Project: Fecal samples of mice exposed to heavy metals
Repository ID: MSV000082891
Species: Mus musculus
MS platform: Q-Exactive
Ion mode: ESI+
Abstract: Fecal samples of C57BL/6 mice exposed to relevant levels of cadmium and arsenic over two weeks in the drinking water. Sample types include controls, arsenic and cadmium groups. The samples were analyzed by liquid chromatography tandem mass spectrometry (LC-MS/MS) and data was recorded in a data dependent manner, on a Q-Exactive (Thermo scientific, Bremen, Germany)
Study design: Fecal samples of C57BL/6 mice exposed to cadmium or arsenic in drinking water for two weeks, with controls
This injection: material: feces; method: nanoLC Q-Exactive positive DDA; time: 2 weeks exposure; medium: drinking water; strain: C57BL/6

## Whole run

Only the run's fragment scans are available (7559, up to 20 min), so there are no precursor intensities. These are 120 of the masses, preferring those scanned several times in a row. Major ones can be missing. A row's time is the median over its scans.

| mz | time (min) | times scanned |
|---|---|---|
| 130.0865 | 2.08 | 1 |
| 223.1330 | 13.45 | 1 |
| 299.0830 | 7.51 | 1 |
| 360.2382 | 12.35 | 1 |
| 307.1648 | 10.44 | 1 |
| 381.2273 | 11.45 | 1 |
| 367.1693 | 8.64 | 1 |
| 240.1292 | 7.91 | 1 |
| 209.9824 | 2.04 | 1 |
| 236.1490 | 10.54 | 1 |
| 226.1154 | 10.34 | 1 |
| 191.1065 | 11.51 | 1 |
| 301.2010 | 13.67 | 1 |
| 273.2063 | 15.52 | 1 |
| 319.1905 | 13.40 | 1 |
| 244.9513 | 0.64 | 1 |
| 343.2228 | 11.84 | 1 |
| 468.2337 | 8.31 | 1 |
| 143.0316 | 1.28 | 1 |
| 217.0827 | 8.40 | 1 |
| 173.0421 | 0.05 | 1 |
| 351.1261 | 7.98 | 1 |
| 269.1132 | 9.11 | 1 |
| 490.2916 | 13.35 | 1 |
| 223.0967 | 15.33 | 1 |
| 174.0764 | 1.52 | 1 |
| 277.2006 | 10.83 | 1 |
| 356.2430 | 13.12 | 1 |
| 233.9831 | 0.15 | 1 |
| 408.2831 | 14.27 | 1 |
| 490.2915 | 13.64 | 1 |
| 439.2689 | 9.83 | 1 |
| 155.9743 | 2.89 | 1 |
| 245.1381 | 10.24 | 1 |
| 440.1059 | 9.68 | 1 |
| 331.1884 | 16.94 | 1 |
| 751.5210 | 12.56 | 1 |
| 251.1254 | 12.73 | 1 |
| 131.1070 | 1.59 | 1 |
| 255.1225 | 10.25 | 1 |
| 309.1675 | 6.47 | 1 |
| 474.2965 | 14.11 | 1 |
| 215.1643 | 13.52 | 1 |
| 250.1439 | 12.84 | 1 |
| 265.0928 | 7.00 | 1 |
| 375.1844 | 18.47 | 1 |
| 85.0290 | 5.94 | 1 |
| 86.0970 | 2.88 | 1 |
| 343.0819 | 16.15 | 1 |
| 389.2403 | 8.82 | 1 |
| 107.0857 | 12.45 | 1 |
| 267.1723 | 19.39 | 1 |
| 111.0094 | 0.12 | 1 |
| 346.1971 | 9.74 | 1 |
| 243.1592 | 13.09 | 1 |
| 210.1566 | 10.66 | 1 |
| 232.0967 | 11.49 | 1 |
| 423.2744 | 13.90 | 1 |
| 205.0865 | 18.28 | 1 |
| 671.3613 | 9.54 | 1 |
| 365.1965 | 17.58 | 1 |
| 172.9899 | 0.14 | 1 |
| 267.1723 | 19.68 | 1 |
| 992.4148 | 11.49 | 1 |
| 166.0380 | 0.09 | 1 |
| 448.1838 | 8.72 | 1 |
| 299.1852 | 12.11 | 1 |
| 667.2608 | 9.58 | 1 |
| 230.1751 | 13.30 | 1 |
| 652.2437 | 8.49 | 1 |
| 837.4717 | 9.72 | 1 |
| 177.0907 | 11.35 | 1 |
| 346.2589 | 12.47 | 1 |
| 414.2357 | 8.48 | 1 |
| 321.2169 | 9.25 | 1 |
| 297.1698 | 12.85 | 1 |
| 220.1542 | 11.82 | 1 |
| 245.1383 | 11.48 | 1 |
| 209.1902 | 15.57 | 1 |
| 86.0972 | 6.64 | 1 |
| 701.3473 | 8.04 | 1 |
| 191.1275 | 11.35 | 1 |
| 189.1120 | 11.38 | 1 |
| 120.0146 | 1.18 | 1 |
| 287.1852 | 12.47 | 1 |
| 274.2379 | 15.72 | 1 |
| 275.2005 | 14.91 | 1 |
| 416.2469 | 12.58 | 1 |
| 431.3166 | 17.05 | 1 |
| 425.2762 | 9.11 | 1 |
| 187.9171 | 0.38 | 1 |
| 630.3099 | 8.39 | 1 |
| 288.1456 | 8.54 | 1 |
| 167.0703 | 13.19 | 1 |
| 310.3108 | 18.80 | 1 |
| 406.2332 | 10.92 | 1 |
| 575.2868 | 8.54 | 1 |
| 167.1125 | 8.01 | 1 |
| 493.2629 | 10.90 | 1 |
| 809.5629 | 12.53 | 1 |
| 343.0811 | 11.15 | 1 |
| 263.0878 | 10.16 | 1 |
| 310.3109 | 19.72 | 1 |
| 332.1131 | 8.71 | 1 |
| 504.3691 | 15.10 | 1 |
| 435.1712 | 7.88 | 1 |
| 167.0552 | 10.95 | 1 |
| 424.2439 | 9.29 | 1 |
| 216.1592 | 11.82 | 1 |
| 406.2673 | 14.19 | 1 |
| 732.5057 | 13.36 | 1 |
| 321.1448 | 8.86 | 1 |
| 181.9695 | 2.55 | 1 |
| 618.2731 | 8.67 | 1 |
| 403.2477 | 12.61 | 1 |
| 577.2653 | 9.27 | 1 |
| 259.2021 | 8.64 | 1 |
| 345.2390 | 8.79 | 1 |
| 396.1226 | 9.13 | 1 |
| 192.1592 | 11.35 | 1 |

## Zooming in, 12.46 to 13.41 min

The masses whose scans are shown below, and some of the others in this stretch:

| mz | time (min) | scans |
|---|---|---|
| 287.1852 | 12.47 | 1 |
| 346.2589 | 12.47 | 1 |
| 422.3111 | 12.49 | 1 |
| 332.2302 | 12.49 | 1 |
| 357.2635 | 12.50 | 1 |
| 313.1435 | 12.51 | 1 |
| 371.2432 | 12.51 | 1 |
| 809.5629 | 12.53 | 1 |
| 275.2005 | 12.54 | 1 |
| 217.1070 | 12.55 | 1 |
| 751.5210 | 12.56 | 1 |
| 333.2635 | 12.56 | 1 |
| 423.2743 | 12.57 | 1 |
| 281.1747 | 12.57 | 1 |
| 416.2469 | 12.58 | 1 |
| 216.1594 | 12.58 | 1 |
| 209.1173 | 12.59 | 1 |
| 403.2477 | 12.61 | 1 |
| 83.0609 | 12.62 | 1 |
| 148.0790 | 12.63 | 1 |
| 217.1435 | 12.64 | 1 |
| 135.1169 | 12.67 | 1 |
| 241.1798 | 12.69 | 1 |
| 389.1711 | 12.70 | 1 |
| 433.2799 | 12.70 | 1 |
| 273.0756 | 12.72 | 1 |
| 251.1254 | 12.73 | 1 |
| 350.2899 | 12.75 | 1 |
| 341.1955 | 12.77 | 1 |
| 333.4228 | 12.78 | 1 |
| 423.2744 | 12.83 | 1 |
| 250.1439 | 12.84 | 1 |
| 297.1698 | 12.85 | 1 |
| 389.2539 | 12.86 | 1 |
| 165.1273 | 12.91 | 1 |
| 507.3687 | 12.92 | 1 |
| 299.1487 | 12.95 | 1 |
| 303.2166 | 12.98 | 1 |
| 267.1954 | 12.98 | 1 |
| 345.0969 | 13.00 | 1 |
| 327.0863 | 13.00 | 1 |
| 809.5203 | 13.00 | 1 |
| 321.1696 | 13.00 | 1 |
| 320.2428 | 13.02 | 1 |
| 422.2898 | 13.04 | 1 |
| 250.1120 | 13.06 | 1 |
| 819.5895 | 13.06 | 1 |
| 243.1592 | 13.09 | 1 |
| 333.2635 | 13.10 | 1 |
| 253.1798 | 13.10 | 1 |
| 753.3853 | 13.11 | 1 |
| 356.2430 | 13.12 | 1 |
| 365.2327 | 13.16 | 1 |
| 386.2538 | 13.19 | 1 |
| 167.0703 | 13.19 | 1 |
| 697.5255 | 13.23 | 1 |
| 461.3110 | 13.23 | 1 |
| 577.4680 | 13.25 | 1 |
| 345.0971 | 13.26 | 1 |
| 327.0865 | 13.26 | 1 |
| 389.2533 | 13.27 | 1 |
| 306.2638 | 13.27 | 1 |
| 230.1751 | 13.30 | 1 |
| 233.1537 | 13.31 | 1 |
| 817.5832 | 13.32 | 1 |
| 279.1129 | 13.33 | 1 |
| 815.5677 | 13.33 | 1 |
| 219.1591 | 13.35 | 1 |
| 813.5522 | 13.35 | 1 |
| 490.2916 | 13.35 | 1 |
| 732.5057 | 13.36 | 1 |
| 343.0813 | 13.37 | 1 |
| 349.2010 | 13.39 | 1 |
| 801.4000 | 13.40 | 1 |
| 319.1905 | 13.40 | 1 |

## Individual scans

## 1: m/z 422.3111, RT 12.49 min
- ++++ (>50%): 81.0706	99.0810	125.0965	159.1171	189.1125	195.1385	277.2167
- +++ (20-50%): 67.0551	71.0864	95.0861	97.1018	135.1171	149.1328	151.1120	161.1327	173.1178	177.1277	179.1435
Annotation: Probably MG 18:1;O3, C21H40O7, as [M+NH4]+.
Peak formulas, by exact mass: 67.0551 C5H7+; 71.0864 C5H11+; 81.0706 C6H9+; 95.0861 C7H11+; 97.1018 C7H13+; 99.0810 C6H11O+; 125.0965 C8H13O+; 135.1171 C10H15+; 149.1328 C11H17+; 151.1120 C10H15O+; 159.1171 C12H15+; 161.1327 C12H17+; 173.1178 C9H17O3+; 177.1277 C12H17O+; 179.1435 C12H19O+; 189.1125 C9H17O4+; 195.1385 C12H19O2+; 277.2167 C18H29O2+

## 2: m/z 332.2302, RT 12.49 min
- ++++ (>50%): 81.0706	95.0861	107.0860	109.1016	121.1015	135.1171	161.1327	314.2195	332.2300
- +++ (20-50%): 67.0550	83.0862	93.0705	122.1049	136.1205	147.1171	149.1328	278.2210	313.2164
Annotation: Best ion formula, uncertain: C21H31O3+. The selected precursor is its M+1 isotope peak.

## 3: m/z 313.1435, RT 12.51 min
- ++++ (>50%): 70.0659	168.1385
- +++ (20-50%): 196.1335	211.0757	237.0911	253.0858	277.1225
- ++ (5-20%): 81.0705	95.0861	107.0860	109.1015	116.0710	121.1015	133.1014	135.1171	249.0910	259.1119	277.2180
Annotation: Precursor loses 2 H2O to 277.1225, 3 H2O to 259.1119. Fragments with one fitting formula: 135.1171 C10H15+, 133.1014 C10H13+, 121.1015 C9H13+, 116.0710 C5H10NO2+, 109.1015 C8H13+, 107.0860 C8H11+, 95.0861 C7H11+, 81.0705 C6H9+, 70.0659 C4H8N+. Formula: undetermined. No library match.

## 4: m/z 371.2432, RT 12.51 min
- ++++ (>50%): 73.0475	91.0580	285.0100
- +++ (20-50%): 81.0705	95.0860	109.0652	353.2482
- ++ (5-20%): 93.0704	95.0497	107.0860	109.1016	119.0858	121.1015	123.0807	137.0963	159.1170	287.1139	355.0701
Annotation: Best ion formula, uncertain: C20H35O6+. This ion alone may not settle the call. Much of the strong signal is not assigned to this ion.

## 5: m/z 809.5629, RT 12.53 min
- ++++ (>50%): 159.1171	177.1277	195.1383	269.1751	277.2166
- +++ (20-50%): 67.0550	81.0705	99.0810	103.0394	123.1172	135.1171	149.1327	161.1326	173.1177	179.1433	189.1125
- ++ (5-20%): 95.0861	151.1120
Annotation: Comes out with scan 1, and together they fit one molecule, C21H40O7, as [M+NH4]+ there and [2M+H]+ here. A weak lead: MG 18:1;O3, C21H40O7, [2M+H]+. This ion alone may not settle the call.
Peak formulas, by exact mass: 67.0550 C5H7+; 81.0705 C6H9+; 95.0861 C7H11+; 99.0810 C6H11O+; 103.0394 C4H7O3+; 123.1172 C9H15+; 135.1171 C10H15+; 149.1327 C11H17+; 151.1120 C10H15O+; 159.1171 C12H15+; 161.1326 C12H17+; 173.1177 C9H17O3+; 177.1277 C12H17O+; 179.1433 C12H19O+; 189.1125 C9H17O4+; 195.1383 C12H19O2+; 269.1751 C15H25O4+; 277.2166 C18H29O2+

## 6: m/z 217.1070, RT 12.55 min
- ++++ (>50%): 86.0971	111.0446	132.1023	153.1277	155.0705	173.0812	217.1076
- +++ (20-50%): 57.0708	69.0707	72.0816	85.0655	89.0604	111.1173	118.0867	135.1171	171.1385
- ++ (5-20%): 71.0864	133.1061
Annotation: Precursor loses C5H8O4 to 85.0655. Fragments with one fitting formula: 111.1173 C8H15+, 111.0446 C6H7O2+, 89.0604 C4H9O2+, 86.0971 C5H12N+, 85.0655 C5H9O+, 72.0816 C4H10N+, 71.0864 C5H11+, 69.0707 C5H9+, 57.0708 C4H9+. Formula: undetermined. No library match.

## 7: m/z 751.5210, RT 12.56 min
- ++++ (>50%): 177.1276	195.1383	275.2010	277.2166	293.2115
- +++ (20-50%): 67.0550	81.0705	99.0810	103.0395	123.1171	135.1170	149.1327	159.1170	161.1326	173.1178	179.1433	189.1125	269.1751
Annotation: Fragments with one fitting formula: 161.1326 C12H17+, 159.1170 C12H15+, 149.1327 C11H17+, 135.1170 C10H15+, 123.1171 C9H15+, 103.0395 C4H7O3+, 99.0810 C6H11O+, 81.0705 C6H9+, 67.0550 C5H7+. Tentative formulas, best first: C39H75O13+, score 0.37. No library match.

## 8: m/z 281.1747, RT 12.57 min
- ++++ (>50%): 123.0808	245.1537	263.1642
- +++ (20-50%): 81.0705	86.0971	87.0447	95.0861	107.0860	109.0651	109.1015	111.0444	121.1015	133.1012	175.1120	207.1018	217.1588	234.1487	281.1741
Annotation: Precursor loses H2O to 263.1642, 2 H2O to 245.1537, CH2O2 + H2O to 217.1588. Fragments with one fitting formula: 133.1012 C10H13+, 121.1015 C9H13+, 109.1015 C8H13+, 107.0860 C8H11+, 95.0861 C7H11+, 87.0447 C4H7O2+, 86.0971 C5H12N+, 81.0705 C6H9+. Formula: undetermined. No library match.

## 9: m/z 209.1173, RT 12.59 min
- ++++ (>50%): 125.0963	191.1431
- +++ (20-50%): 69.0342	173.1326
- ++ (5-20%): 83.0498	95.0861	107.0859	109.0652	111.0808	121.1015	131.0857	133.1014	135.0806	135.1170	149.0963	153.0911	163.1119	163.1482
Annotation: Ion formula C12H17O3+; adduct and structure open.
Peak formulas, by exact mass: 69.0342 C4H5O+; 83.0498 C5H7O+; 95.0861 C7H11+; 107.0859 C8H11+; 109.0652 C7H9O+; 111.0808 C7H11O+ (C5H6O2 lost); 121.1015 C9H13+ (C3H4O3 lost); 125.0963 C8H13O+ (C4H4O2 lost); 131.0857 C10H11+ (C2H6O3 lost); 133.1014 C10H13+ (C2H4O3 lost); 135.0806 C9H11O+ (C3H6O2 lost); 135.1170 C10H15+ (C2H2O3 lost); 149.0963 C10H13O+ (C2H4O2 lost); 153.0911 C9H13O2+ (C3H4O lost); 163.1119 C11H15O+ (CH2O2 lost)

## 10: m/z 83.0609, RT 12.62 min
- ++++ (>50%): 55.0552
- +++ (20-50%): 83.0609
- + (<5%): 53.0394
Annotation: Likely formula C4H6N2 ([M+H]+, ion C4H7N2+).

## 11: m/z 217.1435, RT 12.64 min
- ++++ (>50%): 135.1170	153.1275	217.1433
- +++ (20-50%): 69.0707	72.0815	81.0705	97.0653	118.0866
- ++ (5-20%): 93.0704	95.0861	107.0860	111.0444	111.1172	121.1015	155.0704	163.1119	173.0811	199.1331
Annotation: Tentatively Undecanedioic acid, O=C(O)CCCCCCCCCC(=O)O (C11H20O4, [M+H]+).
Peak formulas, by exact mass: 69.0707 C5H9+; 81.0705 C6H9+; 93.0704 C7H9+; 95.0861 C7H11+; 97.0653 C6H9O+; 107.0860 C8H11+; 111.0444 C6H7O2+; 111.1172 C8H15+; 121.1015 C9H13+; 135.1170 C10H15+; 153.1275 C10H17O+ (CH2O2 + H2O lost); 155.0704 C8H11O3+; 163.1119 C11H15O+ (3 H2O lost); 173.0811 C8H13O4+ (C3H8 lost); 199.1331 C11H19O3+ (H2O lost); 217.1433 precursor
Chance of each structure for C11H20O4 [M+H]+: Undecanedioic acid, O=C(O)CCCCCCCCCC(=O)O (0.65); other (0.35)

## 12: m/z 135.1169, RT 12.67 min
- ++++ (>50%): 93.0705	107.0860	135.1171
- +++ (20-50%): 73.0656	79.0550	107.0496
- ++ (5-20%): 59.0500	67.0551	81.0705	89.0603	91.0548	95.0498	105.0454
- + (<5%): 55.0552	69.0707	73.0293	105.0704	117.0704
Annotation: Ion formula C10H15+; adduct and structure open. May be an in-source fragment.
Peak formulas, by exact mass: 55.0552 C4H7+ (C6H8 lost); 67.0551 C5H7+ (C5H8 lost); 69.0707 C5H9+ (C5H6 lost); 79.0550 C6H7+ (C4H8 lost); 81.0705 C6H9+ (C4H6 lost); 91.0548 C7H7+ (C3H8 lost); 93.0705 C7H9+ (C3H6 lost); 105.0704 C8H9+ (C2H6 lost); 107.0860 C8H11+ (C2H4 lost); 135.1171 precursor

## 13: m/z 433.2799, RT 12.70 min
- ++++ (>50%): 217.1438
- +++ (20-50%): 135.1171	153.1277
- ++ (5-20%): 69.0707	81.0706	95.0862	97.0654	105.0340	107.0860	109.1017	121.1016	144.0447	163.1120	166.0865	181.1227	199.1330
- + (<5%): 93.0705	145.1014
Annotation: Appears at about the same time as scan 11, and the two masses fit one molecule, C11H20O4, as [M+H]+ there and [2M+H]+ here. So this ion is probably C22H41O8+.
Peak formulas, by exact mass: 69.0707 C5H9+; 81.0706 C6H9+; 93.0705 C7H9+; 95.0862 C7H11+; 97.0654 C6H9O+; 105.0340 C7H5O+; 107.0860 C8H11+; 109.1017 C8H13+; 121.1016 C9H13+; 135.1171 C10H15+; 145.1014 C11H13+; 153.1277 C10H17O+; 163.1120 C11H15O+; 181.1227 C11H17O2+; 199.1330 C11H19O3+; 217.1438 C11H21O4+

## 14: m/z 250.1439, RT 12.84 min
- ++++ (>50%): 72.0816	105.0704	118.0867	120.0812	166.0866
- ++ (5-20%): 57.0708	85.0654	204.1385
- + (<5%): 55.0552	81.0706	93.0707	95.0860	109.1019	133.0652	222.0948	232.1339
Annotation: Level 3: related to the [M+H]+ ion of Phe-C6:0, CCCCCC(=O)NC(Cc1ccccc1)C(=O)O, with -CH2 (-14.0157 Da). Ion C14H20NO3+, neutral C14H19NO3. Suggests one CH2 fewer (demethylated form or lower homolog).
Peak formulas, by exact mass: 55.0552 C4H7+; 57.0708 C4H9+; 72.0816 C4H10N+; 81.0706 C6H9+; 85.0654 C5H9O+; 93.0707 C7H9+; 95.0860 C7H11+; 105.0704 C8H9+; 109.1019 C8H13+; 118.0867 C5H12NO2+; 120.0812 C8H10N+; 133.0652 C9H9O+; 166.0866 C9H12NO2+ (C5H8O lost); 204.1385 C13H18NO+ (CH2O2 lost)

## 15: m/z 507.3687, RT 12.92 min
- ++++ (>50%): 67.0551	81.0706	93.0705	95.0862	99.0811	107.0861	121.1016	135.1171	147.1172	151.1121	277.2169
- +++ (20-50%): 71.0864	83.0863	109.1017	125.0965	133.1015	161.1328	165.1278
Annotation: Likely formula C30H50O6 ([M+H]+, ion C30H51O6+).
Peak formulas, by exact mass: 67.0551 C5H7+; 71.0864 C5H11+; 81.0706 C6H9+; 83.0863 C6H11+; 93.0705 C7H9+; 95.0862 C7H11+; 99.0811 C6H11O+; 107.0861 C8H11+; 109.1017 C8H13+; 121.1016 C9H13+; 125.0965 C8H13O+; 133.1015 C10H13+; 135.1171 C10H15+; 147.1172 C11H15+; 151.1121 C10H15O+; 161.1328 C12H17+; 165.1278 C11H17O+; 277.2169 C18H29O2+

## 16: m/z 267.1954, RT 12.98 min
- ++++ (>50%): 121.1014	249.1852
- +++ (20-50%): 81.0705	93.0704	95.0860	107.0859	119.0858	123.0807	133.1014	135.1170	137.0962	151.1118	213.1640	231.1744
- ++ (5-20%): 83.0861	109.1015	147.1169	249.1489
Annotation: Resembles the [M+H]+ spectrum of FA 18:2;O (m/z 297.2424); the precursor differs by -C2H6. Ion C16H27O3+, neutral C16H26O3. The link is tentative.
Peak formulas, by exact mass: 81.0705 C6H9+; 83.0861 C6H11+; 93.0704 C7H9+; 95.0860 C7H11+; 107.0859 C8H11+; 109.1015 C8H13+; 119.0858 C9H11+; 121.1014 C9H13+; 123.0807 C8H11O+; 133.1014 C10H13+; 135.1170 C10H15+; 137.0962 C9H13O+; 147.1169 C11H15+; 151.1118 C10H15O+; 213.1640 C16H21+ (3 H2O lost); 231.1744 C16H23O+ (2 H2O lost); 249.1852 C16H25O2+ (H2O lost)

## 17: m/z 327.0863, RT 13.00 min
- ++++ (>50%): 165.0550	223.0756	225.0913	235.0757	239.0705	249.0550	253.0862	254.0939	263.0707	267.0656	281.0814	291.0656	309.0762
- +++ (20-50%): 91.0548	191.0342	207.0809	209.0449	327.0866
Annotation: Ion formula C18H15O6+; adduct and structure open.
Peak formulas, by exact mass: 91.0548 C7H7+; 165.0550 C9H9O3+; 191.0342 C10H7O4+; 207.0809 C15H11O+; 209.0449 C10H9O5+; 223.0756 C15H11O2+; 225.0913 C15H13O2+; 235.0757 C16H11O2+ (C2H4O4 lost); 239.0705 C15H11O3+ (C3H4O3 lost); 249.0550 C16H9O3+ (C2H6O3 lost); 253.0862 C16H13O3+ (C2H2O3 lost); 254.0939 C16H14O3+•; 263.0707 C17H11O3+ (CH2O2 + H2O lost); 267.0656 C16H11O4+ (C2H4O2 lost); 281.0814 C17H13O4+ (CH2O2 lost); 291.0656 C18H11O4+ (2 H2O lost); 309.0762 C18H13O5+ (H2O lost); 327.0866 precursor

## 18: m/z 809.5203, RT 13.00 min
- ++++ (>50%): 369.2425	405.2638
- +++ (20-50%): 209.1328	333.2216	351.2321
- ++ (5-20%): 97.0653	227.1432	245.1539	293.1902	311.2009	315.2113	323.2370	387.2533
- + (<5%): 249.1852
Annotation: Ion formula C48H73O10+; adduct and structure open. Likely class: Steroids and steroid derivatives.
Peak formulas, by exact mass: 97.0653 C6H9O+; 209.1328 C16H17+; 227.1432 C16H19O+; 245.1539 C16H21O2+; 293.1902 C21H25O+; 311.2009 C21H27O2+; 315.2113 C24H27+; 323.2370 C23H31O+; 333.2216 C24H29O+; 351.2321 C24H31O2+; 369.2425 C24H33O3+; 387.2533 C24H35O4+; 405.2638 C24H37O5+

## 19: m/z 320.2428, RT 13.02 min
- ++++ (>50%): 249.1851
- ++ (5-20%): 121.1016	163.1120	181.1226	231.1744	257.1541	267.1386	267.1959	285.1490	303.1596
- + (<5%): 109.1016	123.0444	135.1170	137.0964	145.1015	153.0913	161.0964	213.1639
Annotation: Likely formula C16H30O5 ([M+NH4]+, ion C16H34NO5+). Likely class: Fatty Acyls.
Peak formulas, by exact mass: 121.1016 C9H13+; 123.0444 C7H7O2+; 135.1170 C10H15+; 145.1015 C11H13+; 153.0913 C9H13O2+; 163.1120 C11H15O+; 231.1744 C16H23O+; 249.1851 C16H25O2+; 267.1959 C16H27O3+ (2 H2O + NH3 lost)

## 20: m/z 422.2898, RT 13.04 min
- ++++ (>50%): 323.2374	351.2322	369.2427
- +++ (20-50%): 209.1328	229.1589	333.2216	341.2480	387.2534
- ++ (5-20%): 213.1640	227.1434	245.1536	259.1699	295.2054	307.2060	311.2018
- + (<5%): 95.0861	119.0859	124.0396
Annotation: [M+NH4]+ of C24H36O5; a weak lead is 3a-7,12-diketo-cholanic-acid, CC(CCC(=O)O)C1CCC2C3C(=O)CC4CC(O)CCC4(C)C3CC(=O)C12C or something close to it. Likely class: Steroids and steroid derivatives.
Peak formulas, by exact mass: 95.0861 C7H11+; 119.0859 C9H11+; 209.1328 C16H17+; 213.1640 C16H21+; 227.1434 C16H19O+; 229.1589 C16H21O+; 245.1536 C16H21O2+; 259.1699 C17H23O2+; 295.2054 C21H27O+; 307.2060 C22H27O+; 311.2018 C21H27O2+; 323.2374 C23H31O+; 333.2216 C24H29O+; 341.2480 C23H33O2+; 351.2322 C24H31O2+; 369.2427 C24H33O3+ (2 H2O + NH3 lost); 387.2534 C24H35O4+ (H2O + NH3 lost)
Chance of each structure for C24H36O5 [M+NH4]+: 3a-7,12-diketo-cholanic-acid, CC(CCC(=O)O)C1CCC2C3C(=O)CC4CC(O)CCC4(C)C3CC(=O)C12C (0.33); 3alpha-Hydroxy-1,7-dioxo-5beta-cholan-24-oic Acid, CC(CCC(=O)O)C1CCC2C3C(=O)CC4CC(O)CC(=O)C4(C)C3CCC12C (0.05); CC(CCC(=O)O)C1CCC2C3CC(=O)C4CC(=O)CCC4(C)C3CC(O)C12C (0.03); other (0.59)

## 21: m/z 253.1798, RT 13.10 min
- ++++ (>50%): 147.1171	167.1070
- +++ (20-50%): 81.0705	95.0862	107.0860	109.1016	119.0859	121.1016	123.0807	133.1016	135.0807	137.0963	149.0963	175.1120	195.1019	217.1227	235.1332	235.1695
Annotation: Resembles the [M+H-2H2O]+ spectrum of 5-hydroxyculmorin (CC1(C)C(O)CCC2(C)C3C(O)CC2(C)C(O)C31, m/z 219.1743); the precursor differs by +H2O2. That gives C15H25O3+. The scaffold is a hypothesis.
Peak formulas, by exact mass: 81.0705 C6H9+; 95.0862 C7H11+; 107.0860 C8H11+; 109.1016 C8H13+; 119.0859 C9H11+; 121.1016 C9H13+; 123.0807 C8H11O+; 133.1016 C10H13+; 135.0807 C9H11O+; 137.0963 C9H13O+; 147.1171 C11H15+; 149.0963 C10H13O+; 167.1070 C10H15O2+ (C5H10O lost); 235.1695 C15H23O2+ (H2O lost)

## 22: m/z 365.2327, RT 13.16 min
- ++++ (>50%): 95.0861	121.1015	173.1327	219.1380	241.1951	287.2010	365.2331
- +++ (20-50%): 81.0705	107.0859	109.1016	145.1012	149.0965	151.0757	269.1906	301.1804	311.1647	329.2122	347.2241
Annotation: Ion formula C21H33O5+; adduct and structure open.
Peak formulas, by exact mass: 81.0705 C6H9+; 95.0861 C7H11+; 107.0859 C8H11+; 109.1016 C8H13+; 121.1015 C9H13+; 145.1012 C11H13+; 149.0965 C10H13O+; 151.0757 C9H11O2+; 173.1327 C13H17+; 219.1380 C14H19O2+; 241.1951 C18H25+; 269.1906 C19H25O+; 287.2010 C19H27O2+ (C2H6O3 lost); 301.1804 C19H25O3+; 329.2122 C21H29O3+ (2 H2O lost); 347.2241 C21H31O4+ (H2O lost); 365.2331 precursor

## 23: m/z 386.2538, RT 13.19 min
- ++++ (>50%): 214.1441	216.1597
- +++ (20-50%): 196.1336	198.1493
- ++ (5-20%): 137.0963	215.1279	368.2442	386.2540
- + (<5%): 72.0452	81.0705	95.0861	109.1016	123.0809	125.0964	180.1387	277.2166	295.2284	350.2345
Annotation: Likely formula C20H35NO6 ([M+H]+, ion C20H36NO6+).
Peak formulas, by exact mass: 72.0452 C3H6NO+; 95.0861 C7H11+; 109.1016 C8H13+; 123.0809 C8H11O+; 125.0964 C8H13O+; 137.0963 C9H13O+; 180.1387 C11H18NO+; 196.1336 C11H18NO2+; 198.1493 C11H20NO2+; 214.1441 C11H20NO3+; 215.1279 C11H19O4+; 216.1597 C11H22NO3+; 368.2442 C20H34NO5+ (H2O lost); 386.2540 precursor

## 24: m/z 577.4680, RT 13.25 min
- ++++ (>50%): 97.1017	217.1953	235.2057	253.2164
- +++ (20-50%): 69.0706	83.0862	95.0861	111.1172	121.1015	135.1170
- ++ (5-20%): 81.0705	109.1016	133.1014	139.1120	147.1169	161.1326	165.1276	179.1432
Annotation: Ion formula C32H65O8+; adduct and structure open.
Peak formulas, by exact mass: 69.0706 C5H9+; 81.0705 C6H9+; 83.0862 C6H11+; 95.0861 C7H11+; 97.1017 C7H13+; 109.1016 C8H13+; 111.1172 C8H15+; 121.1015 C9H13+; 133.1014 C10H13+; 135.1170 C10H15+; 139.1120 C9H15O+; 147.1169 C11H15+; 161.1326 C12H17+; 165.1276 C11H17O+; 179.1432 C12H19O+; 217.1953 C16H25+; 235.2057 C16H27O+; 253.2164 C16H29O2+
Chance of each structure for C16H32O4 [2M+H]+: 10,16-dihydroxyhexadecanoic acid, O=C(O)CCCCCCCCC(O)CCCCCCO (0.19); 9,16-dihydroxy-palmitic acid, O=C(O)CCCCCCCC(O)CCCCCCCO (0.08); 11,16-dihydroxyhexadecanoic acid, O=C(O)CCCCCCCCCC(O)CCCCCO (0.05); 6,16-dihydroxyhexadecanoic acid, O=C(O)CCCCC(O)CCCCCCCCCCO (0.04); 7,16-dihydroxyhexadecanoic acid, O=C(O)CCCCCC(O)CCCCCCCCCO (0.03); other (0.61)

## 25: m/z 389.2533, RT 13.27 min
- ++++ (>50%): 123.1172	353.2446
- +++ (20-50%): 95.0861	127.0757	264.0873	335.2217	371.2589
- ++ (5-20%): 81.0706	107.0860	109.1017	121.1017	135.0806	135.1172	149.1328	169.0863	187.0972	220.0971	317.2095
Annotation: Best ion formula, uncertain: C20H37O7+.
Peak formulas, by exact mass: 81.0706 C6H9+; 95.0861 C7H11+; 107.0860 C8H11+; 109.1017 C8H13+; 121.1017 C9H13+; 123.1172 C9H15+; 127.0757 C7H11O2+; 135.0806 C9H11O+; 135.1172 C10H15+; 149.1328 C11H17+; 169.0863 C9H13O3+; 187.0972 C9H15O4+; 335.2217 C20H31O4+ (3 H2O lost)

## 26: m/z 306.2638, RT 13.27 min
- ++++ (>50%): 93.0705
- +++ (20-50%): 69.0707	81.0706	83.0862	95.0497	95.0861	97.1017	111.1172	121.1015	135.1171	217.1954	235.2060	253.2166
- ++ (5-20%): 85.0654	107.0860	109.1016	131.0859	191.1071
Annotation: [M+NH4]+ of C16H32O4; a weak lead is 8,16-dihydroxyhexadecanoic acid, O=C(O)CCCCCCC(O)CCCCCCCCO or something close to it. Likely class: Fatty Acyls.
Peak formulas, by exact mass: 69.0707 C5H9+; 81.0706 C6H9+; 83.0862 C6H11+; 85.0654 C5H9O+; 93.0705 C7H9+; 95.0497 C6H7O+; 95.0861 C7H11+; 97.1017 C7H13+; 107.0860 C8H11+; 109.1016 C8H13+; 111.1172 C8H15+; 121.1015 C9H13+; 131.0859 C10H11+; 135.1171 C10H15+; 217.1954 C16H25+; 235.2060 C16H27O+; 253.2166 C16H29O2+ (2 H2O + NH3 lost)

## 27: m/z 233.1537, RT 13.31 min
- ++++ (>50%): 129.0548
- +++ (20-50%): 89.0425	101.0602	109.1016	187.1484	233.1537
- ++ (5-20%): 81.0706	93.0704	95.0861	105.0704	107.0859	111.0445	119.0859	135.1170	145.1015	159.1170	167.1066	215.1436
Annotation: Ion formula C15H21O2+; adduct and structure open.
Peak formulas, by exact mass: 81.0706 C6H9+; 93.0704 C7H9+; 95.0861 C7H11+; 101.0602 C5H9O2+; 105.0704 C8H9+; 107.0859 C8H11+; 109.1016 C8H13+; 111.0445 C6H7O2+; 119.0859 C9H11+; 135.1170 C10H15+ (C5H6O2 lost); 145.1015 C11H13+ (C4H8O2 lost); 159.1170 C12H15+ (C3H6O2 lost); 167.1066 C10H15O2+ (C5H6 lost); 187.1484 C14H19+ (CH2O2 lost); 215.1436 C15H19O+ (H2O lost); 233.1537 precursor

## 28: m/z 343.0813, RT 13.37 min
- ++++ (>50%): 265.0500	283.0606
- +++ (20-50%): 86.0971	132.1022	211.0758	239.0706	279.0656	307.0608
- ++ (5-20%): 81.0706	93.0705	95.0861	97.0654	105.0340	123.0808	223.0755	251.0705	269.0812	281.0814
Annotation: Precursor loses 2 H2O to 307.0608, C2H4O2 to 283.0606, CH2O2 + H2O to 279.0656, C2H2O3 to 269.0812. Fragments with one fitting formula: 97.0654 C6H9O+, 95.0861 C7H11+, 93.0705 C7H9+, 86.0971 C5H12N+, 81.0706 C6H9+. Formula: undetermined. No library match.

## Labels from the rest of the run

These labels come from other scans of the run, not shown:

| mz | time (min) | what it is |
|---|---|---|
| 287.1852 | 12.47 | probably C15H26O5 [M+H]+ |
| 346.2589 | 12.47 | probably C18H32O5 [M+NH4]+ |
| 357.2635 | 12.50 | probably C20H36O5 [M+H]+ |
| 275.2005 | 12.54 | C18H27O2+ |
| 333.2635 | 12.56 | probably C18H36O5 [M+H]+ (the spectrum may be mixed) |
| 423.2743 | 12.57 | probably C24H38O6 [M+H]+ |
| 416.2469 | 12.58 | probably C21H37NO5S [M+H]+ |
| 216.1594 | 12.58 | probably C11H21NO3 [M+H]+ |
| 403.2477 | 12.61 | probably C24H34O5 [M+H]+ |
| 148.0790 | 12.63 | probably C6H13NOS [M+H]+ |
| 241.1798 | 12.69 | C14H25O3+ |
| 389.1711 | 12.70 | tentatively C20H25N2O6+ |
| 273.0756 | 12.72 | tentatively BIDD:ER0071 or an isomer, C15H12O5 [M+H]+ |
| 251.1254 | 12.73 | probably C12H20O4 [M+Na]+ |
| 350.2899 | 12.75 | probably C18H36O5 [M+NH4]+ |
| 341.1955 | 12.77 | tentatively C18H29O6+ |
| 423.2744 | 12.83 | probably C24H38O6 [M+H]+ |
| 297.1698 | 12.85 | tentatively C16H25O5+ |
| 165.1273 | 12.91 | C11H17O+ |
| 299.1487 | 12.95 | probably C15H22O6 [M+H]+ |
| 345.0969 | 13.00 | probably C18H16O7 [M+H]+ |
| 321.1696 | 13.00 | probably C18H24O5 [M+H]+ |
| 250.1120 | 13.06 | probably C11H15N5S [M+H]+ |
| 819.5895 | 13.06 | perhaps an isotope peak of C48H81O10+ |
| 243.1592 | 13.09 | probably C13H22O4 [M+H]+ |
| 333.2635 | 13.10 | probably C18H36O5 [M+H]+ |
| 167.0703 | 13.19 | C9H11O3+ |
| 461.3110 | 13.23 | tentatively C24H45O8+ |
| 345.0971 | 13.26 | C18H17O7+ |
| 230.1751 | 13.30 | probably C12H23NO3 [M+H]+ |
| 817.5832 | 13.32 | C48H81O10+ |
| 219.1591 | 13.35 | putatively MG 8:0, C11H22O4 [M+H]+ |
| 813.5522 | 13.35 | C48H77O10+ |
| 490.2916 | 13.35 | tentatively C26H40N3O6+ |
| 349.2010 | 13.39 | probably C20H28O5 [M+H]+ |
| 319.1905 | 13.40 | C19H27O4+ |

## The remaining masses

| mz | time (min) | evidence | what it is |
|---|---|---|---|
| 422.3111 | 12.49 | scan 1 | likely MG 18:1;O3, C21H40O7 [M+NH4]+ |
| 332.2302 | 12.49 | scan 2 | perhaps an isotope peak of C21H31O3+ |
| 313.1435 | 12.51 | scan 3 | unassigned |
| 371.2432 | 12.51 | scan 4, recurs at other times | tentatively C20H35O6+ (the spectrum may be mixed) (perhaps background, or a peak's tail) |
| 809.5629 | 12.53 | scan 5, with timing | probably [2M+H]+ of the molecule that gives 422.3111 (likely MG 18:1;O3) |
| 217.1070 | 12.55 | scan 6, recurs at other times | unassigned (perhaps background, or a peak's tail) |
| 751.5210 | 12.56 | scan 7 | unassigned |
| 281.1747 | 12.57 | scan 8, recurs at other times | unassigned (perhaps background, or a peak's tail) |
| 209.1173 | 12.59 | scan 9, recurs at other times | C12H17O3+ (perhaps background, or a peak's tail) |
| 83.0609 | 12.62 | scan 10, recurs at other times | probably C4H6N2 [M+H]+ (perhaps background, or a peak's tail) |
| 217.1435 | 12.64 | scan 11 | tentatively Undecanedioic acid, C11H20O4 [M+H]+ |
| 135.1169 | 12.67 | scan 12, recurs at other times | C10H15+ (perhaps background, or a peak's tail) |
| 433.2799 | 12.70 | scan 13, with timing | probably [2M+H]+ of the molecule that gives 217.1435 (tentatively Undecanedioic acid) |
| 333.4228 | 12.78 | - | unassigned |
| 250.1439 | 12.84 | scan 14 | probably C14H19NO3 [M+H]+ |
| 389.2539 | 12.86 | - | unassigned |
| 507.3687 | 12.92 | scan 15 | probably C30H50O6 [M+H]+ |
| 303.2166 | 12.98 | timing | probably [M+H]+ of the molecule that gives 320.2428 (C16H30O5) |
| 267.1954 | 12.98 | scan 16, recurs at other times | probably C16H26O3 [M+H]+ (perhaps background, or a peak's tail) |
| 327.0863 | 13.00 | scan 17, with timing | probably [M+H-H2O]+ of the molecule that gives 345.0969 (C18H16O7) |
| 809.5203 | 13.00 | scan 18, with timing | probably [2M+H]+ of the molecule that gives 422.2898 (tentatively 3a-7,12-diketo-cholanic-acid or an isomer) |
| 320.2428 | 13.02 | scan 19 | probably C16H30O5 [M+NH4]+ |
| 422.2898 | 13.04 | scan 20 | tentatively 3a-7,12-diketo-cholanic-acid or an isomer, C24H36O5 [M+NH4]+ |
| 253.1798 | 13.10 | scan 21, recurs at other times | C15H25O3+ (perhaps background, or a peak's tail) |
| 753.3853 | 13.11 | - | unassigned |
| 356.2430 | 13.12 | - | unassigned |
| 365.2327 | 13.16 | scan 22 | C21H33O5+ |
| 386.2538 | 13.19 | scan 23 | probably C20H35NO6 [M+H]+ |
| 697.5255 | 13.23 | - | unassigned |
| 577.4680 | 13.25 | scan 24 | C32H65O8+ |
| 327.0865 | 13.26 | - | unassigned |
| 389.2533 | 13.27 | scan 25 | tentatively C20H37O7+ |
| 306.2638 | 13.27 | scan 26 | tentatively 8,16-dihydroxyhexadecanoic acid or an isomer, C16H32O4 [M+NH4]+ |
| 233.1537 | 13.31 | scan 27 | C15H21O2+ |
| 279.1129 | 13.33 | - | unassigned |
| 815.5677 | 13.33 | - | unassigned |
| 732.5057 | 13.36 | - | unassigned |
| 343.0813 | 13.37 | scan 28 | unassigned |
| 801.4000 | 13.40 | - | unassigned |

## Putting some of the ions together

- At 12.49 min, 2 masses probably come from one molecule, likely MG 18:1;O3 (C21H40O7): 422.3111 [M+NH4]+ and 809.5629 [2M+H]+.
- At 12.64 min, 2 masses probably come from one molecule, tentatively Undecanedioic acid (C11H20O4): 217.1435 [M+H]+ and 433.2799 [2M+H]+.
- At 13.00 min, 2 masses probably come from one molecule, C18H16O7: 345.0969 [M+H]+ and 327.0863 [M+H-H2O]+.
- At 13.02 min, 2 masses probably come from one molecule, C16H30O5: 320.2428 [M+NH4]+ and 303.2166 [M+H]+.
- At 13.04 min, 2 masses probably come from one molecule, tentatively 3a-7,12-diketo-cholanic-acid or an isomer (C24H36O5): 422.2898 [M+NH4]+ and 809.5203 [2M+H]+.